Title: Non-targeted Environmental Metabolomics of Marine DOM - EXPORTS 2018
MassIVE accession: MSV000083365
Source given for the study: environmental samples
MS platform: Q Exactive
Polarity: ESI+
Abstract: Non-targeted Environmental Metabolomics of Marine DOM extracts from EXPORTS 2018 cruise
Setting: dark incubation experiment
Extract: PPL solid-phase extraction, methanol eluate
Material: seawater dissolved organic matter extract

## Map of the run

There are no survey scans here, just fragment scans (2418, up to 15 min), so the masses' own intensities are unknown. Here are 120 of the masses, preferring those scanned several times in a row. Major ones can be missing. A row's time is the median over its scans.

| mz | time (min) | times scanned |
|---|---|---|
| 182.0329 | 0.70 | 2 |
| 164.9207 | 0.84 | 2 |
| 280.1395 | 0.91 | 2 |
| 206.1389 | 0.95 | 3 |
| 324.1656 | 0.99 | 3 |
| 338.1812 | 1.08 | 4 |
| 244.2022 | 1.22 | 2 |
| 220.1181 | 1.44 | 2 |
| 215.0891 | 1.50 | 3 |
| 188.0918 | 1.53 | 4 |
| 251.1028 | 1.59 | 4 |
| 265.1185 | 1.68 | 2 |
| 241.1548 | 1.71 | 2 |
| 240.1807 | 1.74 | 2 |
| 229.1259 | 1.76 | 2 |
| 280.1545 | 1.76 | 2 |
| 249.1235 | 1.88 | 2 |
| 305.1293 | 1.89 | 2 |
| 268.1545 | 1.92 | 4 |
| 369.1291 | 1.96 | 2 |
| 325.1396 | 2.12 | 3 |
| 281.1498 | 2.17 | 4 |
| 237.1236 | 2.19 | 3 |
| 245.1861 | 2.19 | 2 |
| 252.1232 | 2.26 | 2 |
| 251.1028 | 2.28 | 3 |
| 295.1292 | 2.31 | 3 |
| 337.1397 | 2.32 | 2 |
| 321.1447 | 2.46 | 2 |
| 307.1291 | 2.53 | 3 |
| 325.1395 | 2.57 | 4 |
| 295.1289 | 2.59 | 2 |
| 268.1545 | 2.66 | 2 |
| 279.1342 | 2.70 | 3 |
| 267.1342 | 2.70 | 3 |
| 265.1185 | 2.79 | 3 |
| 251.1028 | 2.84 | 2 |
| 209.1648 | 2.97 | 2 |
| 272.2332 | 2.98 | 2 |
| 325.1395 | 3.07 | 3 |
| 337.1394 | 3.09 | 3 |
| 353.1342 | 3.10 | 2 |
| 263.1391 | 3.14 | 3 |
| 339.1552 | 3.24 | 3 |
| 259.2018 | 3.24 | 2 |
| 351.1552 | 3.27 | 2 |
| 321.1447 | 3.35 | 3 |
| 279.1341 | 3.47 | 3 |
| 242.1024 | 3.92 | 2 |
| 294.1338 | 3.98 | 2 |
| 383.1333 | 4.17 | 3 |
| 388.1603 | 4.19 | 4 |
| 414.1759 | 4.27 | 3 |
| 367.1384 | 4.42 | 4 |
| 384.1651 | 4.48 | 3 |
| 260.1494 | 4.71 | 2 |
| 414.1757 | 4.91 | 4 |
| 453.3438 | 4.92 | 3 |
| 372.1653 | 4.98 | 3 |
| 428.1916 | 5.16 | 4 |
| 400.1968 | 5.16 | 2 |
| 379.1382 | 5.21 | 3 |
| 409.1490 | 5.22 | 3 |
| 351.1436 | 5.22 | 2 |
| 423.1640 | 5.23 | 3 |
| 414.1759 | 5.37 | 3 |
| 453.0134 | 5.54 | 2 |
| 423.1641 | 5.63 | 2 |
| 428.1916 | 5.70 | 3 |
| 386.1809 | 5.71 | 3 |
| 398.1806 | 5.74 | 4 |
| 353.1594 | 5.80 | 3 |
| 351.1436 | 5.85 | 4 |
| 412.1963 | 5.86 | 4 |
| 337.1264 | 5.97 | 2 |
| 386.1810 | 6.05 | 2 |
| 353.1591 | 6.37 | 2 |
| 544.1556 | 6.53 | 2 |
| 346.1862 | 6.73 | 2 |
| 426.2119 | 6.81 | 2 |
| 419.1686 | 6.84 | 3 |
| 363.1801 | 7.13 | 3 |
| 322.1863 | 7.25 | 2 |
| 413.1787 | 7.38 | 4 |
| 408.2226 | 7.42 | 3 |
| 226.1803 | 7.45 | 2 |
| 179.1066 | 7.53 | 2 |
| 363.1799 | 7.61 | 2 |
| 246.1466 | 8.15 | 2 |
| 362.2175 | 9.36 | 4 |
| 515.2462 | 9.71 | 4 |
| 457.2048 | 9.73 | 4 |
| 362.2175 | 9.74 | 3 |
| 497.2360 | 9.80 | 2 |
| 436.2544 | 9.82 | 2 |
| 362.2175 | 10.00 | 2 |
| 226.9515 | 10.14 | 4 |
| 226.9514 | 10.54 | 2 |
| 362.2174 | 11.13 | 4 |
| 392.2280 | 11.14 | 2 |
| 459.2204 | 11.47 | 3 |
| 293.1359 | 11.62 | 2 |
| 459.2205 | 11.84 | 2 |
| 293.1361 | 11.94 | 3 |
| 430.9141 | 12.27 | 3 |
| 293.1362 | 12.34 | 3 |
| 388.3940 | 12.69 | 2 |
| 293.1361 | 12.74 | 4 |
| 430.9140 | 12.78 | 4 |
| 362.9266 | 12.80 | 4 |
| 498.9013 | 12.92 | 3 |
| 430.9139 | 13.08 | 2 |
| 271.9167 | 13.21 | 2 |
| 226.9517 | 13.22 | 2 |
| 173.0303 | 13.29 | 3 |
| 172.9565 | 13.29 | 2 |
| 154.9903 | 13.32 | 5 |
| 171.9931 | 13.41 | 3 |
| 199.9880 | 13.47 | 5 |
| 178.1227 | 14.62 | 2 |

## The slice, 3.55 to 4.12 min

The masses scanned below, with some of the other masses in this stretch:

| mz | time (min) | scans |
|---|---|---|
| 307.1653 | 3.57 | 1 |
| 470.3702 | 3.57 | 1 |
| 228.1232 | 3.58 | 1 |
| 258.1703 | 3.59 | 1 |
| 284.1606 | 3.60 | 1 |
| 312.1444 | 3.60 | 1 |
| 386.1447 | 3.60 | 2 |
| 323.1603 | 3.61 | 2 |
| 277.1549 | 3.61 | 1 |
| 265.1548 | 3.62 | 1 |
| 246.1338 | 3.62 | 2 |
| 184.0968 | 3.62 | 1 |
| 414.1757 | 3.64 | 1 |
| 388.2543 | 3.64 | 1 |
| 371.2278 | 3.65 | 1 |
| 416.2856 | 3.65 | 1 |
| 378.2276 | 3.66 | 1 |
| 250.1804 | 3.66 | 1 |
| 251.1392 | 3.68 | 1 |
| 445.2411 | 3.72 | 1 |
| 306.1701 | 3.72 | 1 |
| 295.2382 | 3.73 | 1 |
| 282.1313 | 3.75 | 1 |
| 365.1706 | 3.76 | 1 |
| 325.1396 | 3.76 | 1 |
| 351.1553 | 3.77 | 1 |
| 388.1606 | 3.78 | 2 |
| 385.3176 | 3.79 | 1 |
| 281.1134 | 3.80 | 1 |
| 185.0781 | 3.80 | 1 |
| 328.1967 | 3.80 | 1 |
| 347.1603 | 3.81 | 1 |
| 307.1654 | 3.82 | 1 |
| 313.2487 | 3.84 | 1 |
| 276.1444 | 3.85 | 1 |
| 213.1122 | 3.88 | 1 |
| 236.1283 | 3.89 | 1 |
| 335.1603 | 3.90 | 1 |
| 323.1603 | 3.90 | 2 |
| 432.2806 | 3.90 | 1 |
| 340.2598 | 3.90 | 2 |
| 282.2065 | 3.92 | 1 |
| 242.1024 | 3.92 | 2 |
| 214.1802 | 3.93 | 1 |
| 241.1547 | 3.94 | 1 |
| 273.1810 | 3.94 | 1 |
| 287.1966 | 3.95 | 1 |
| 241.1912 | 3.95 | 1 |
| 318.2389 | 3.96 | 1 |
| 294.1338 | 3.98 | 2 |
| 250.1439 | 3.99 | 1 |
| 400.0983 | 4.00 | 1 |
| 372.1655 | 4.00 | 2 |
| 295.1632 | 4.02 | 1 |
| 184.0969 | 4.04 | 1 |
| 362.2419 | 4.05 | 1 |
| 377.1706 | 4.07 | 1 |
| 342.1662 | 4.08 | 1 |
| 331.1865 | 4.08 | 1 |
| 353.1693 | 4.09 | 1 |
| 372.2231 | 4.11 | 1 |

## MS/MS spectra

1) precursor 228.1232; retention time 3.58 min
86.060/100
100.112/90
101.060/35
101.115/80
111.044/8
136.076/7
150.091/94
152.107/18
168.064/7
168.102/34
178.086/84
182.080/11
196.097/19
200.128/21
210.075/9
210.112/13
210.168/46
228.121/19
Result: Ion formula C11H18NO4+; adduct and structure open.
Assigned peaks: 86.060 C4H8NO+ (loss of C7H10O3); 100.112 C6H14N+ (loss of C5H4O4); 101.060 C5H9O2+ (loss of C6H9NO2); 111.044 C6H7O2+ (loss of C5H11NO2); 136.076 C8H10NO+ (loss of C3H8O3); 150.091 C9H12NO+ (loss of C2H6O3); 152.107 C9H14NO+ (loss of C2H4O3); 168.102 C9H14NO2+ (loss of C2H4O2); 178.086 C10H12NO2+; 182.080 C9H12NO3+ (loss of C2H6O); 196.097 C10H14NO3+ (loss of CH4O); 200.128 C10H18NO3+ (loss of CO); 210.112 C11H16NO3+ (loss of H2O); 228.121 C11H18NO4+ precursor

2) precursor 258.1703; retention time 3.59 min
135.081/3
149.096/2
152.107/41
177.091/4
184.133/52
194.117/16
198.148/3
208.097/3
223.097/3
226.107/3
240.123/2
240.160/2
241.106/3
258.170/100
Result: Likely formula C13H23NO4 ([M+H]+, ion C13H24NO4+). Class: Carboxylic acids and derivatives.
Assigned peaks: 135.081 C9H11O+; 149.096 C10H13O+; 152.107 C9H14NO+ (loss of C4H10O3); 177.091 C11H13O2+; 184.133 C10H18NO2+ (loss of C3H6O2); 194.117 C11H16NO2+; 198.148 C11H20NO2+ (loss of C2H4O2); 240.160 C13H22NO3+ (loss of H2O); 258.170 C13H24NO4+ precursor

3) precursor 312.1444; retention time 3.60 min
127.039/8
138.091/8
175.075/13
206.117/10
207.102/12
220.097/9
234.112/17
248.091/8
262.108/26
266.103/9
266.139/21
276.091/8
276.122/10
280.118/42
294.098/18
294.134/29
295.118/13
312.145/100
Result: Likely formula C15H21NO6 ([M+H]+, ion C15H22NO6+).
Assigned peaks: 127.039 C6H7O3+ (loss of C9H15NO3); 138.091 C8H12NO+ (loss of C7H10O5); 175.075 C11H11O2+ (loss of C4H11NO4); 206.117 C12H16NO2+ (loss of C3H6O4); 207.102 C12H15O3+ (loss of C3H7NO3); 220.097 C12H14NO3+ (loss of C3H8O3); 234.112 C13H16NO3+ (loss of C2H6O3); 248.091 C13H14NO4+; 262.108 C14H16NO4+; 266.103 C13H16NO5+ (loss of C2H6O); 266.139 C14H20NO4+ (loss of CH2O2); 280.118 C14H18NO5+ (loss of CH4O); 294.134 C15H20NO5+ (loss of H2O); 295.118 C15H19O6+ (loss of NH3); 312.145 C15H22NO6+ precursor

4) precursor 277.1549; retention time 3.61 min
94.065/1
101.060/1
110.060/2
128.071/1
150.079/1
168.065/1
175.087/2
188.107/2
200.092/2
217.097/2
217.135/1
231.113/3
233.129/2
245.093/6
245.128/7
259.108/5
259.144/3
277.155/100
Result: Tentative composition C15H21N2O3+.
Assigned peaks: 94.065 C6H8N+ (loss of C9H13NO3); 101.060 C5H9O2+ (loss of C10H12N2O); 110.060 C6H8NO+ (loss of C9H13NO2); 128.071 C6H10NO2+ (loss of C9H11NO); 150.079 C8H10N2O+•; 168.065 C8H10NO3+ (loss of C7H11N); 175.087 C10H11N2O+ (loss of C5H10O2); 188.107 C12H14NO+ (loss of C3H7NO2); 217.097 C12H13N2O2+ (loss of C3H8O); 231.113 C13H15N2O2+ (loss of C2H6O); 233.129 C13H17N2O2+ (loss of C2H4O); 245.128 C14H17N2O2+ (loss of CH4O); 259.144 C15H19N2O2+ (loss of H2O); 277.155 C15H21N2O3+ precursor

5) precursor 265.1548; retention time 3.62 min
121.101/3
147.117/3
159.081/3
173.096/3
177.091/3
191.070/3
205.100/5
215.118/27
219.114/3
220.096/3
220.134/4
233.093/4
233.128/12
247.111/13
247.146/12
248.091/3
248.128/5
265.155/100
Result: Ion formula C14H21N2O3+; adduct and structure open.
Assigned peaks: 121.101 C9H13+ (loss of C5H8N2O3); 147.117 C11H15+ (loss of C3H6N2O3); 159.081 C11H11O+ (loss of C3H10N2O2); 173.096 C12H13O+ (loss of C2H8N2O2); 177.091 C11H13O2+ (loss of C3H8N2O); 191.070 C11H11O3+ (loss of C3H10N2); 215.118 C13H15N2O+; 220.096 C12H14NO3+ (loss of C2H7N); 220.134 C13H18NO2+ (loss of CH3NO); 233.128 C13H17N2O2+ (loss of CH4O); 248.128 C14H18NO3+ (loss of NH3); 265.155 C14H21N2O3+ precursor

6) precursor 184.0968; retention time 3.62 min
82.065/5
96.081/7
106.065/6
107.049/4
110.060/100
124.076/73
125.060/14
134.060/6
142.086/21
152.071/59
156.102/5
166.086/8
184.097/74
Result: Likely formula C9H13NO3 ([M+H]+, ion C9H14NO3+).
Assigned peaks: 82.065 C5H8N+ (loss of C4H6O3); 96.081 C6H10N+ (loss of C3H4O3); 106.065 C7H8N+ (loss of C2H6O3); 107.049 C7H7O+ (loss of C2H7NO2); 110.060 C6H8NO+ (loss of C3H6O2); 124.076 C7H10NO+ (loss of C2H4O2); 125.060 C7H9O2+ (loss of C2H5NO); 134.060 C8H8NO+; 142.086 C7H12NO2+ (loss of C2H2O); 152.071 C8H10NO2+ (loss of CH4O); 156.102 C8H14NO2+ (loss of CO); 166.086 C9H12NO2+ (loss of H2O); 184.097 C9H14NO3+ precursor

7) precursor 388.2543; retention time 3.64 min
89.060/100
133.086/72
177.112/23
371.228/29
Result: [M+NH4]+ of C16H34O9: Octaethylene glycol, OCCOCCOCCOCCOCCOCCOCCOCCO. Class: Organooxygen compounds.
Assigned peaks: 89.060 C4H9O2+ (piece *CCOCCO); 133.086 C6H13O3+ (piece *CCOCCOCCO); 177.112 C8H17O4+ (piece *CCOCCOCCOCCO); 371.228 C16H35O9+ (loss of NH3)
Chance of each structure for C16H34O9 [M+NH4]+: 0.91 Octaethylene glycol, OCCOCCOCCOCCOCCOCCOCCOCCO; 0.09 not listed

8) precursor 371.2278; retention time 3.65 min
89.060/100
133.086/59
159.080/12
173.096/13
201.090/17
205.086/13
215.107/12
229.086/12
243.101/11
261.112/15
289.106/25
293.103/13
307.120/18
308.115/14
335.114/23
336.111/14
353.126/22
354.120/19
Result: Appears at about the same time as scan 7, and the two masses fit one molecule, C16H34O9, as [M+NH4]+ there and [M+H]+ here. Likely Octaethylene glycol, OCCOCCOCCOCCOCCOCCOCCOCCO or a close isomer (C16H34O9, [M+H]+).

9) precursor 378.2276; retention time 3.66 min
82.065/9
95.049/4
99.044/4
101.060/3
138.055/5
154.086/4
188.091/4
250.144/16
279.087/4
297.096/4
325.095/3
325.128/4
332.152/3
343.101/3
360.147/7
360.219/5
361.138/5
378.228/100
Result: Tentative composition C21H32NO5+.
Assigned peaks: 82.065 C5H8N+; 95.049 C6H7O+; 99.044 C5H7O2+; 101.060 C5H9O2+; 138.055 C7H8NO2+; 154.086 C8H12NO2+; 188.091 C8H14NO4+ (loss of C13H18O); 250.144 C14H20NO3+ (loss of C7H12O2); 378.228 C21H32NO5+ precursor

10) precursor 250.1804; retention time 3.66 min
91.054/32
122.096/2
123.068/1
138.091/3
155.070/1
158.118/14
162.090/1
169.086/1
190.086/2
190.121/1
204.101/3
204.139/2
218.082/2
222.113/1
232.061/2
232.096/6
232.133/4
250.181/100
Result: Ion formula C15H24NO2+; adduct and structure open.
Assigned peaks: 91.054 C7H7+ (loss of C8H17NO2); 122.096 C8H12N+ (loss of C7H12O2); 138.091 C8H12NO+ (loss of C7H12O); 158.118 C8H16NO2+ (loss of C7H8); 162.090 C10H12NO+ (loss of C5H12O); 204.139 C13H18NO+ (loss of C2H6O); 250.181 C15H24NO2+ precursor
Chance of each structure for C15H23NO2 [M+H]+: 0.27 8-(benzylamino)octanoic acid, O=C(O)CCCCCCCNCc1ccccc1; 0.10 6-(1-phenylpropan-2-ylamino)hexanoic acid, CC(Cc1ccccc1)NCCCCCC(=O)O; 0.63 not listed

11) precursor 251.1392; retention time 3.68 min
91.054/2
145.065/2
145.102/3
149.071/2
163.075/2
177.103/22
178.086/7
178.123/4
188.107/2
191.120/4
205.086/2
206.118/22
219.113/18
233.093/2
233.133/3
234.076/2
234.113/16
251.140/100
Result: Likely formula C13H18N2O3 ([M+H]+, ion C13H19N2O3+).
Assigned peaks: 91.054 C7H7+ (loss of C6H12N2O3); 145.065 C10H9O+ (loss of C3H10N2O2); 145.102 C11H13+ (loss of C2H6N2O3); 149.071 C8H9N2O+ (loss of C5H10O2); 163.075 C10H11O2+ (loss of C3H8N2O); 177.103 C10H13N2O+ (loss of C3H6O2); 178.086 C10H12NO2+ (loss of C3H7NO); 178.123 C11H16NO+ (loss of C2H3NO2); 188.107 C12H14NO+ (loss of CH5NO2); 205.086 C12H13O3+ (loss of CH6N2); 206.118 C12H16NO2+ (loss of CH3NO); 219.113 C12H15N2O2+ (loss of CH4O); 234.113 C13H16NO3+ (loss of NH3); 251.140 C13H19N2O3+ precursor
Chance of each structure for C13H18N2O3 [M+H]+: 0.12 Lacosamide, COCC(NC(C)=O)C(=O)NCc1ccccc1; 0.88 not listed

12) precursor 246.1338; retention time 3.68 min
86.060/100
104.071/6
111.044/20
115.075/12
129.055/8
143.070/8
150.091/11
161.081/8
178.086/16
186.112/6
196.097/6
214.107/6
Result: Likely formula C11H19NO5 ([M+H]+, ion C11H20NO5+). Class: Carboxylic acids and derivatives.
Assigned peaks: 86.060 C4H8NO+ (loss of C7H12O4); 104.071 C4H10NO2+ (loss of C7H10O3); 111.044 C6H7O2+ (loss of C5H13NO3); 115.075 C6H11O2+ (loss of C5H9NO3); 129.055 C6H9O3+ (loss of C5H11NO2); 143.070 C7H11O3+ (loss of C4H9NO2); 150.091 C9H12NO+; 161.081 C7H13O4+ (loss of C4H7NO); 178.086 C10H12NO2+; 186.112 C9H16NO3+ (loss of C2H4O2); 196.097 C10H14NO3+; 214.107 C10H16NO4+ (loss of CH4O)
Chance of each structure for C11H19NO5 [M+H]+: 0.20 O=C(O)CCCCCC(=O)NCCCC(=O)O (in silico); 0.80 not listed

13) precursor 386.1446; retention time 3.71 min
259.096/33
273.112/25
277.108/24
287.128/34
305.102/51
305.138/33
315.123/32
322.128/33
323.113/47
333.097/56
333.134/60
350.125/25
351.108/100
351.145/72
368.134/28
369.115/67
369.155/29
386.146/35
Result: Ion formula C17H24NO9+; adduct and structure open.
Assigned peaks: 259.096 C15H15O4+; 273.112 C16H17O4+; 277.108 C15H17O5+ (loss of C2H7NO4); 305.102 C16H17O6+; 322.128 C16H20NO6+ (loss of CH2O2 + H2O); 323.113 C16H19O7+ (loss of CH5NO2); 333.097 C17H17O7+ (loss of 2 H2O + NH3); 351.108 C17H19O8+ (loss of H2O + NH3); 368.134 C17H22NO8+ (loss of H2O); 386.146 C17H24NO9+ precursor

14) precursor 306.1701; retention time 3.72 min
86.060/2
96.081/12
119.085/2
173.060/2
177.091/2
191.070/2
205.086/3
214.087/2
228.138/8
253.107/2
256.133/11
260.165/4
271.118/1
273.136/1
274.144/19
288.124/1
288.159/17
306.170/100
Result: Likely formula C17H23NO4 ([M+H]+, ion C17H24NO4+).
Assigned peaks: 86.060 C4H8NO+; 96.081 C6H10N+; 119.085 C9H11+ (loss of C8H13NO4); 173.060 C11H9O2+ (loss of C6H15NO2); 177.091 C11H13O2+ (loss of C6H11NO2); 191.070 C11H11O3+ (loss of C6H13NO); 205.086 C12H13O3+ (loss of C5H11NO); 228.138 C15H18NO+ (loss of C2H6O3); 256.133 C16H18NO2+; 260.165 C16H22NO2+ (loss of CH2O2); 274.144 C16H20NO3+ (loss of CH4O); 288.159 C17H22NO3+ (loss of H2O); 306.170 C17H24NO4+ precursor

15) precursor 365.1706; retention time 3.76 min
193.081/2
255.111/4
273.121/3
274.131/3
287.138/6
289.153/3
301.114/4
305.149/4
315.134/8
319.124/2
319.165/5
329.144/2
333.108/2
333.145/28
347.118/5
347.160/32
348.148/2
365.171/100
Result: Ion formula C18H25N2O6+; adduct and structure open.
Assigned peaks: 305.149 C16H21N2O4+ (loss of C2H4O2); 315.134 C17H19N2O4+; 319.165 C17H23N2O4+ (loss of CH2O2); 333.145 C17H21N2O5+ (loss of CH4O); 347.160 C18H23N2O5+ (loss of H2O); 365.171 C18H25N2O6+ precursor

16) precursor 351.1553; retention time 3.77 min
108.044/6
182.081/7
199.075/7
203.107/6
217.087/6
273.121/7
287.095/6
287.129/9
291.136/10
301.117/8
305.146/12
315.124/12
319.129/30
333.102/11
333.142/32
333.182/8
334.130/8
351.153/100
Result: Tentative composition C17H23N2O6+.
Assigned peaks: 108.044 C6H6NO+; 182.081 C9H12NO3+ (loss of C8H11NO3); 199.075 C13H11O2+ (loss of C4H12N2O4); 203.107 C13H15O2+ (loss of C4H8N2O4); 217.087 C13H13O3+ (loss of C4H10N2O3); 273.121 C12H19NO6+•; 319.129 C16H19N2O5+ (loss of CH4O); 351.153 C17H23N2O6+ precursor

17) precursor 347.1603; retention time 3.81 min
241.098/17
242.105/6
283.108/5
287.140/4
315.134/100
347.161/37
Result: Ion formula C18H23N2O5+; adduct and structure open.
Assigned peaks: 241.098 C14H13N2O2+ (loss of C4H10O3); 283.108 C16H15N2O3+; 287.140 C16H19N2O3+ (loss of C2H4O2); 315.134 C17H19N2O4+ (loss of CH4O); 347.161 C18H23N2O5+ precursor

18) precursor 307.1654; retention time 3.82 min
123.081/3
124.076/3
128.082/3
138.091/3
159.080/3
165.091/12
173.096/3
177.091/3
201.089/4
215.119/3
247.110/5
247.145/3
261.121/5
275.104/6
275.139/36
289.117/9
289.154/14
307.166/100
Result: Ion formula C16H23N2O4+; adduct and structure open.
Assigned peaks: 124.076 C7H10NO+ (loss of C9H13NO3); 138.091 C8H12NO+ (loss of C8H11NO3); 159.080 C11H11O+ (loss of C5H12N2O3); 165.091 C10H13O2+ (loss of C6H10N2O2); 173.096 C12H13O+ (loss of C4H10N2O3); 177.091 C11H13O2+ (loss of C5H10N2O2); 215.119 C13H15N2O+ (loss of C3H8O3); 247.145 C14H19N2O2+ (loss of C2H4O2); 275.139 C15H19N2O3+ (loss of CH4O); 289.154 C16H21N2O3+ (loss of H2O); 307.166 C16H23N2O4+ precursor

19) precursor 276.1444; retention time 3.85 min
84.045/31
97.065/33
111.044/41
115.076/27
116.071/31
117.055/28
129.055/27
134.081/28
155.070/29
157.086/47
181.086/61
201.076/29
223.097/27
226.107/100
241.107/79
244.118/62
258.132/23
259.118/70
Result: Ion formula C12H22NO6+; adduct and structure open.
Assigned peaks: 84.045 C4H6NO+ (loss of C8H16O5); 97.065 C6H9O+ (loss of C6H13NO5); 111.044 C6H7O2+ (loss of C6H15NO4); 115.076 C6H11O2+ (loss of C6H11NO4); 116.071 C5H10NO2+ (loss of C7H12O4); 117.055 C5H9O3+ (loss of C7H13NO3); 129.055 C6H9O3+ (loss of C6H13NO3); 134.081 C5H12NO3+ (loss of C7H10O3); 155.070 C8H11O3+ (loss of C4H11NO3); 157.086 C8H13O3+ (loss of C4H9NO3); 181.086 C10H13O3+; 201.076 C9H13O5+ (loss of C3H9NO); 223.097 C12H15O4+ (loss of 2 H2O + NH3); 226.107 C11H16NO4+; 241.107 C12H17O5+ (loss of H2O + NH3); 244.118 C11H18NO5+ (loss of CH4O); 259.118 C12H19O6+ (loss of NH3)

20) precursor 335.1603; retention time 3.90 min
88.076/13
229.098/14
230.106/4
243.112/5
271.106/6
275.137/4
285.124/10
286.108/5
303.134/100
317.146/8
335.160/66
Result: Ion formula C17H23N2O5+; adduct and structure open.
Assigned peaks: 88.076 C4H10NO+; 229.098 C13H13N2O2+ (loss of C4H10O3); 285.124 C16H17N2O3+; 286.108 C16H16NO4+; 303.134 C16H19N2O4+ (loss of CH4O); 335.160 C17H23N2O5+ precursor

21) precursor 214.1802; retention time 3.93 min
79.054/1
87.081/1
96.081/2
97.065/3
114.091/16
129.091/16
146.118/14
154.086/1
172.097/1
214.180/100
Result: Ion formula C12H24NO2+; adduct and structure open. Class: Fatty Acyls.
Assigned peaks: 79.054 C6H7+; 87.081 C5H11O+ (loss of C7H13NO); 96.081 C6H10N+ (loss of C6H14O2); 97.065 C6H9O+ (loss of C6H15NO); 114.091 C6H12NO+ (loss of C6H12O); 129.091 C7H13O2+ (loss of C5H11N); 146.118 C7H16NO2+ (loss of C5H8); 214.180 C12H24NO2+ precursor

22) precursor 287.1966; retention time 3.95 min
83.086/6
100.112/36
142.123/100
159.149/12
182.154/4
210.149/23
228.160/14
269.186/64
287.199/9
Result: Likely formula C14H26N2O4 ([M+H]+, ion C14H27N2O4+). Class: Fatty Acyls.
Assigned peaks: 83.086 C6H11+; 100.112 C6H14N+ (loss of C8H13NO4); 142.123 C8H16NO+ (loss of C6H11NO3); 159.149 C8H19N2O+ (loss of C6H8O3); 182.154 C11H20NO+ (loss of C3H7NO3); 210.149 C12H20NO2+ (loss of C2H7NO2); 228.160 C12H22NO3+ (loss of C2H5NO); 269.186 C14H25N2O3+ (loss of H2O); 287.199 C14H27N2O4+ precursor
Chance of each structure for C14H26N2O4 [M+H]+: 0.17 CC(=O)NCCCCCCNC(=O)CCCCC(=O)O (in silico); 0.83 not listed

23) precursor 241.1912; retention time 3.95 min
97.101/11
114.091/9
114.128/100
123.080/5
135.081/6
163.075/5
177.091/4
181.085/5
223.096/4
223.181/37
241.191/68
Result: Ion formula C13H25N2O2+; adduct and structure open.
Assigned peaks: 97.101 C7H13+ (loss of C6H12N2O2); 114.091 C6H12NO+ (loss of C7H13NO); 114.128 C7H16N+ (loss of C6H9NO2); 223.181 C13H23N2O+ (loss of H2O); 241.191 C13H25N2O2+ precursor

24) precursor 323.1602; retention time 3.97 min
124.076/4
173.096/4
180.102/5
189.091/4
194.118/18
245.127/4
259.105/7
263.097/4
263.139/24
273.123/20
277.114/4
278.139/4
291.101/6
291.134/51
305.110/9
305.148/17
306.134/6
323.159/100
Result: Tentative composition C16H23N2O5+.
Assigned peaks: 124.076 C7H10NO+ (loss of C9H13NO4); 173.096 C12H13O+ (loss of C4H10N2O4); 180.102 C10H14NO2+ (loss of C6H9NO3); 189.091 C12H13O2+ (loss of C4H10N2O3); 194.118 C11H16NO2+ (loss of C5H7NO3); 263.139 C14H19N2O3+ (loss of C2H4O2); 273.123 C15H17N2O3+; 278.139 C15H20NO4+ (loss of CH3NO); 291.134 C15H19N2O4+ (loss of CH4O); 306.134 C16H20NO5+ (loss of NH3); 323.159 C16H23N2O5+ precursor

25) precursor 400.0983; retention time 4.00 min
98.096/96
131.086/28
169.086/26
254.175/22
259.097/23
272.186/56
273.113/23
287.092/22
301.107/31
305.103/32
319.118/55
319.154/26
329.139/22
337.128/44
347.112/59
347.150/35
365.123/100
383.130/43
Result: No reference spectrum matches. Formula: undetermined. Fragments with one fitting formula: 169.086 C9H13O3+, 131.086 C10H11+, 98.096 C6H12N+.

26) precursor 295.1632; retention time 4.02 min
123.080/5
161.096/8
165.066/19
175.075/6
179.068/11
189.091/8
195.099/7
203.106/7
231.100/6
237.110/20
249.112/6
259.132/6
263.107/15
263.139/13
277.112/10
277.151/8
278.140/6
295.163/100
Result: Ion formula C13H24N2NaO4+; adduct and structure open. Class: Fatty Acyls. This ion alone may not settle the call.
Assigned peaks: 161.096 C11H13O+; 175.075 C11H11O2+; 179.068 C8H12NaO3+ (loss of C5H12N2O); 189.091 C12H13O2+; 195.099 C9H16NaO3+ (loss of C4H8N2O); 203.106 C13H15O2+; 237.110 C11H18NaO4+ (loss of C2H6N2); 295.163 C13H24N2NaO4+ precursor

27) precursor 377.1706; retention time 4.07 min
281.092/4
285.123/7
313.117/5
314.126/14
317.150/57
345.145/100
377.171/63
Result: Likely formula C19H24N2O6 ([M+H]+, ion C19H25N2O6+).
Assigned peaks: 281.092 C16H13N2O3+; 285.123 C16H17N2O3+ (loss of C3H8O3); 314.126 C17H18N2O4+•; 317.150 C17H21N2O4+ (loss of C2H4O2); 345.145 C18H21N2O5+ (loss of CH4O); 377.171 C19H25N2O6+ precursor

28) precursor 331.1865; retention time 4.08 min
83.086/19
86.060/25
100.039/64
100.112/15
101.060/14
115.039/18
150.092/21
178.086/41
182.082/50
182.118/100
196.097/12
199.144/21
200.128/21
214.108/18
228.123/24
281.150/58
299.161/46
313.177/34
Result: Likely formula C15H26N2O6 ([M+H]+, ion C15H27N2O6+).
Assigned peaks: 83.086 C6H11+; 86.060 C4H8NO+; 100.039 C4H6NO2+; 100.112 C6H14N+; 101.060 C5H9O2+; 115.039 C5H7O3+; 150.092 C9H12NO+ (loss of C6H15NO5); 178.086 C10H12NO2+; 182.082 C9H12NO3+ (loss of C6H15NO3); 182.118 C10H16NO2+ (loss of C5H11NO4); 196.097 C10H14NO3+ (loss of C5H13NO3); 199.144 C10H19N2O2+ (loss of C5H8O4); 200.128 C10H18NO3+ (loss of C5H9NO3); 214.108 C10H16NO4+ (loss of C5H11NO2); 228.123 C11H18NO4+ (loss of C4H9NO2); 281.150 C14H21N2O4+; 299.161 C14H23N2O5+ (loss of CH4O)

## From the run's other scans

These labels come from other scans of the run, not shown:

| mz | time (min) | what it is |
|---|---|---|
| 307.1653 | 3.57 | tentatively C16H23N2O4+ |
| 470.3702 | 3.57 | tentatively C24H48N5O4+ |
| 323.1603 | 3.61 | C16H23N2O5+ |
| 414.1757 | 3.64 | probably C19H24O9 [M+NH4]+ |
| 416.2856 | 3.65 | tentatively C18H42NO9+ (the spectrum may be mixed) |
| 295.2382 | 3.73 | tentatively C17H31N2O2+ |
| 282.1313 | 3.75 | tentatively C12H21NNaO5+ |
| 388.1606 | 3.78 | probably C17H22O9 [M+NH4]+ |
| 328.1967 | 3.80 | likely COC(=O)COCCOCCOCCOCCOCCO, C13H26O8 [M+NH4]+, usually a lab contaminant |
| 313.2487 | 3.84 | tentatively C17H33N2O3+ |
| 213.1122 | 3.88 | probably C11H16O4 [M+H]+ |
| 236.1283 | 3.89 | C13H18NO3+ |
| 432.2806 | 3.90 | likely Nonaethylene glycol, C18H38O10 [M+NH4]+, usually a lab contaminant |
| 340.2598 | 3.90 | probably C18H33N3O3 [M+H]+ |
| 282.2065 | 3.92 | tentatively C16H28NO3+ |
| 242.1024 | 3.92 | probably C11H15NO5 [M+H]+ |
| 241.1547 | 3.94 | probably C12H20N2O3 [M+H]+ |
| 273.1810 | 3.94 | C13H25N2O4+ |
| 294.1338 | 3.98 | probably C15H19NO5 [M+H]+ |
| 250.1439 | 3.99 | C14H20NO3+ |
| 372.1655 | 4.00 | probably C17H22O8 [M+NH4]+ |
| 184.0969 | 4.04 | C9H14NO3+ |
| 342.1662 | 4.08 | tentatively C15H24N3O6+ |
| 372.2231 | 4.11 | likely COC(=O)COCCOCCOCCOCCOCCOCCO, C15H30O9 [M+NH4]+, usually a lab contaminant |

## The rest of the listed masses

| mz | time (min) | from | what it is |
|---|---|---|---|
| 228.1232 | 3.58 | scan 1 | C11H18NO4+ |
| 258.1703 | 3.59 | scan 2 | probably C13H23NO4 [M+H]+ |
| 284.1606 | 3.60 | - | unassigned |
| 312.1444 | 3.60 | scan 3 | probably C15H21NO6 [M+H]+ |
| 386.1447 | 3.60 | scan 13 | C17H24NO9+ |
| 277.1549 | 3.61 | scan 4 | tentatively C15H21N2O3+ |
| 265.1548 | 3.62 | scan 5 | C14H21N2O3+ |
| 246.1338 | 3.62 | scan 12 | probably C11H19NO5 [M+H]+ |
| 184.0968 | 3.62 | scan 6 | probably C9H13NO3 [M+H]+ |
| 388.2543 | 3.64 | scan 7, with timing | probably [M+NH4]+ of the molecule that gives 371.2278 (likely Octaethylene glycol or an isomer), usually a lab contaminant |
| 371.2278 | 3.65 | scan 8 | likely Octaethylene glycol or an isomer, C16H34O9 [M+H]+, usually a lab contaminant |
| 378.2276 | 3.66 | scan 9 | tentatively C21H32NO5+ |
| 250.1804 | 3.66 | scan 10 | C15H24NO2+ |
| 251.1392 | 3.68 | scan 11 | probably C13H18N2O3 [M+H]+ |
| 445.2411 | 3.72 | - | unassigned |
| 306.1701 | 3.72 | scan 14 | probably C17H23NO4 [M+H]+ |
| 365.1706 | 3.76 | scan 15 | C18H25N2O6+ |
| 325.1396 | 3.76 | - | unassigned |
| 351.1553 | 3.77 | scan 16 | tentatively C17H23N2O6+ |
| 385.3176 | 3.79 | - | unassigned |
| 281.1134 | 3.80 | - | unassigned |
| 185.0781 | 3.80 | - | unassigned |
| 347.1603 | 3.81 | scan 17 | C18H23N2O5+ |
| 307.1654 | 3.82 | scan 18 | C16H23N2O4+ |
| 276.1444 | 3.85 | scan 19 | C12H22NO6+ |
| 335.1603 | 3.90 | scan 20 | C17H23N2O5+ |
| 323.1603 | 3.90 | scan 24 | tentatively C16H23N2O5+ |
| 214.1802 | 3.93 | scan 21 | C12H24NO2+ |
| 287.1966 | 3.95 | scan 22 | probably C14H26N2O4 [M+H]+ |
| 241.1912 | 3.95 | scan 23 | C13H25N2O2+ |
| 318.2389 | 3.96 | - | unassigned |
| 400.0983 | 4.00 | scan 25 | unassigned |
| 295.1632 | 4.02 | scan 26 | probably C13H24N2NaO4+ |
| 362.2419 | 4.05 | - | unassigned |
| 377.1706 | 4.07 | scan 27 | probably C19H24N2O6 [M+H]+ |
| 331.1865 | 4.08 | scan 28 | probably C15H26N2O6 [M+H]+ |
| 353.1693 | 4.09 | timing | probably [M+Na]+ of the molecule that gives 331.1865 (C15H26N2O6) |

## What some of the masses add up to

- At 3.65 min, 2 masses probably come from one molecule, likely Octaethylene glycol or an isomer (C16H34O9), usually a lab contaminant: 371.2278 [M+H]+ and 388.2543 [M+NH4]+.
- At 4.08 min, 2 masses probably come from one molecule, C15H26N2O6: 331.1865 [M+H]+ and 353.1693 [M+Na]+.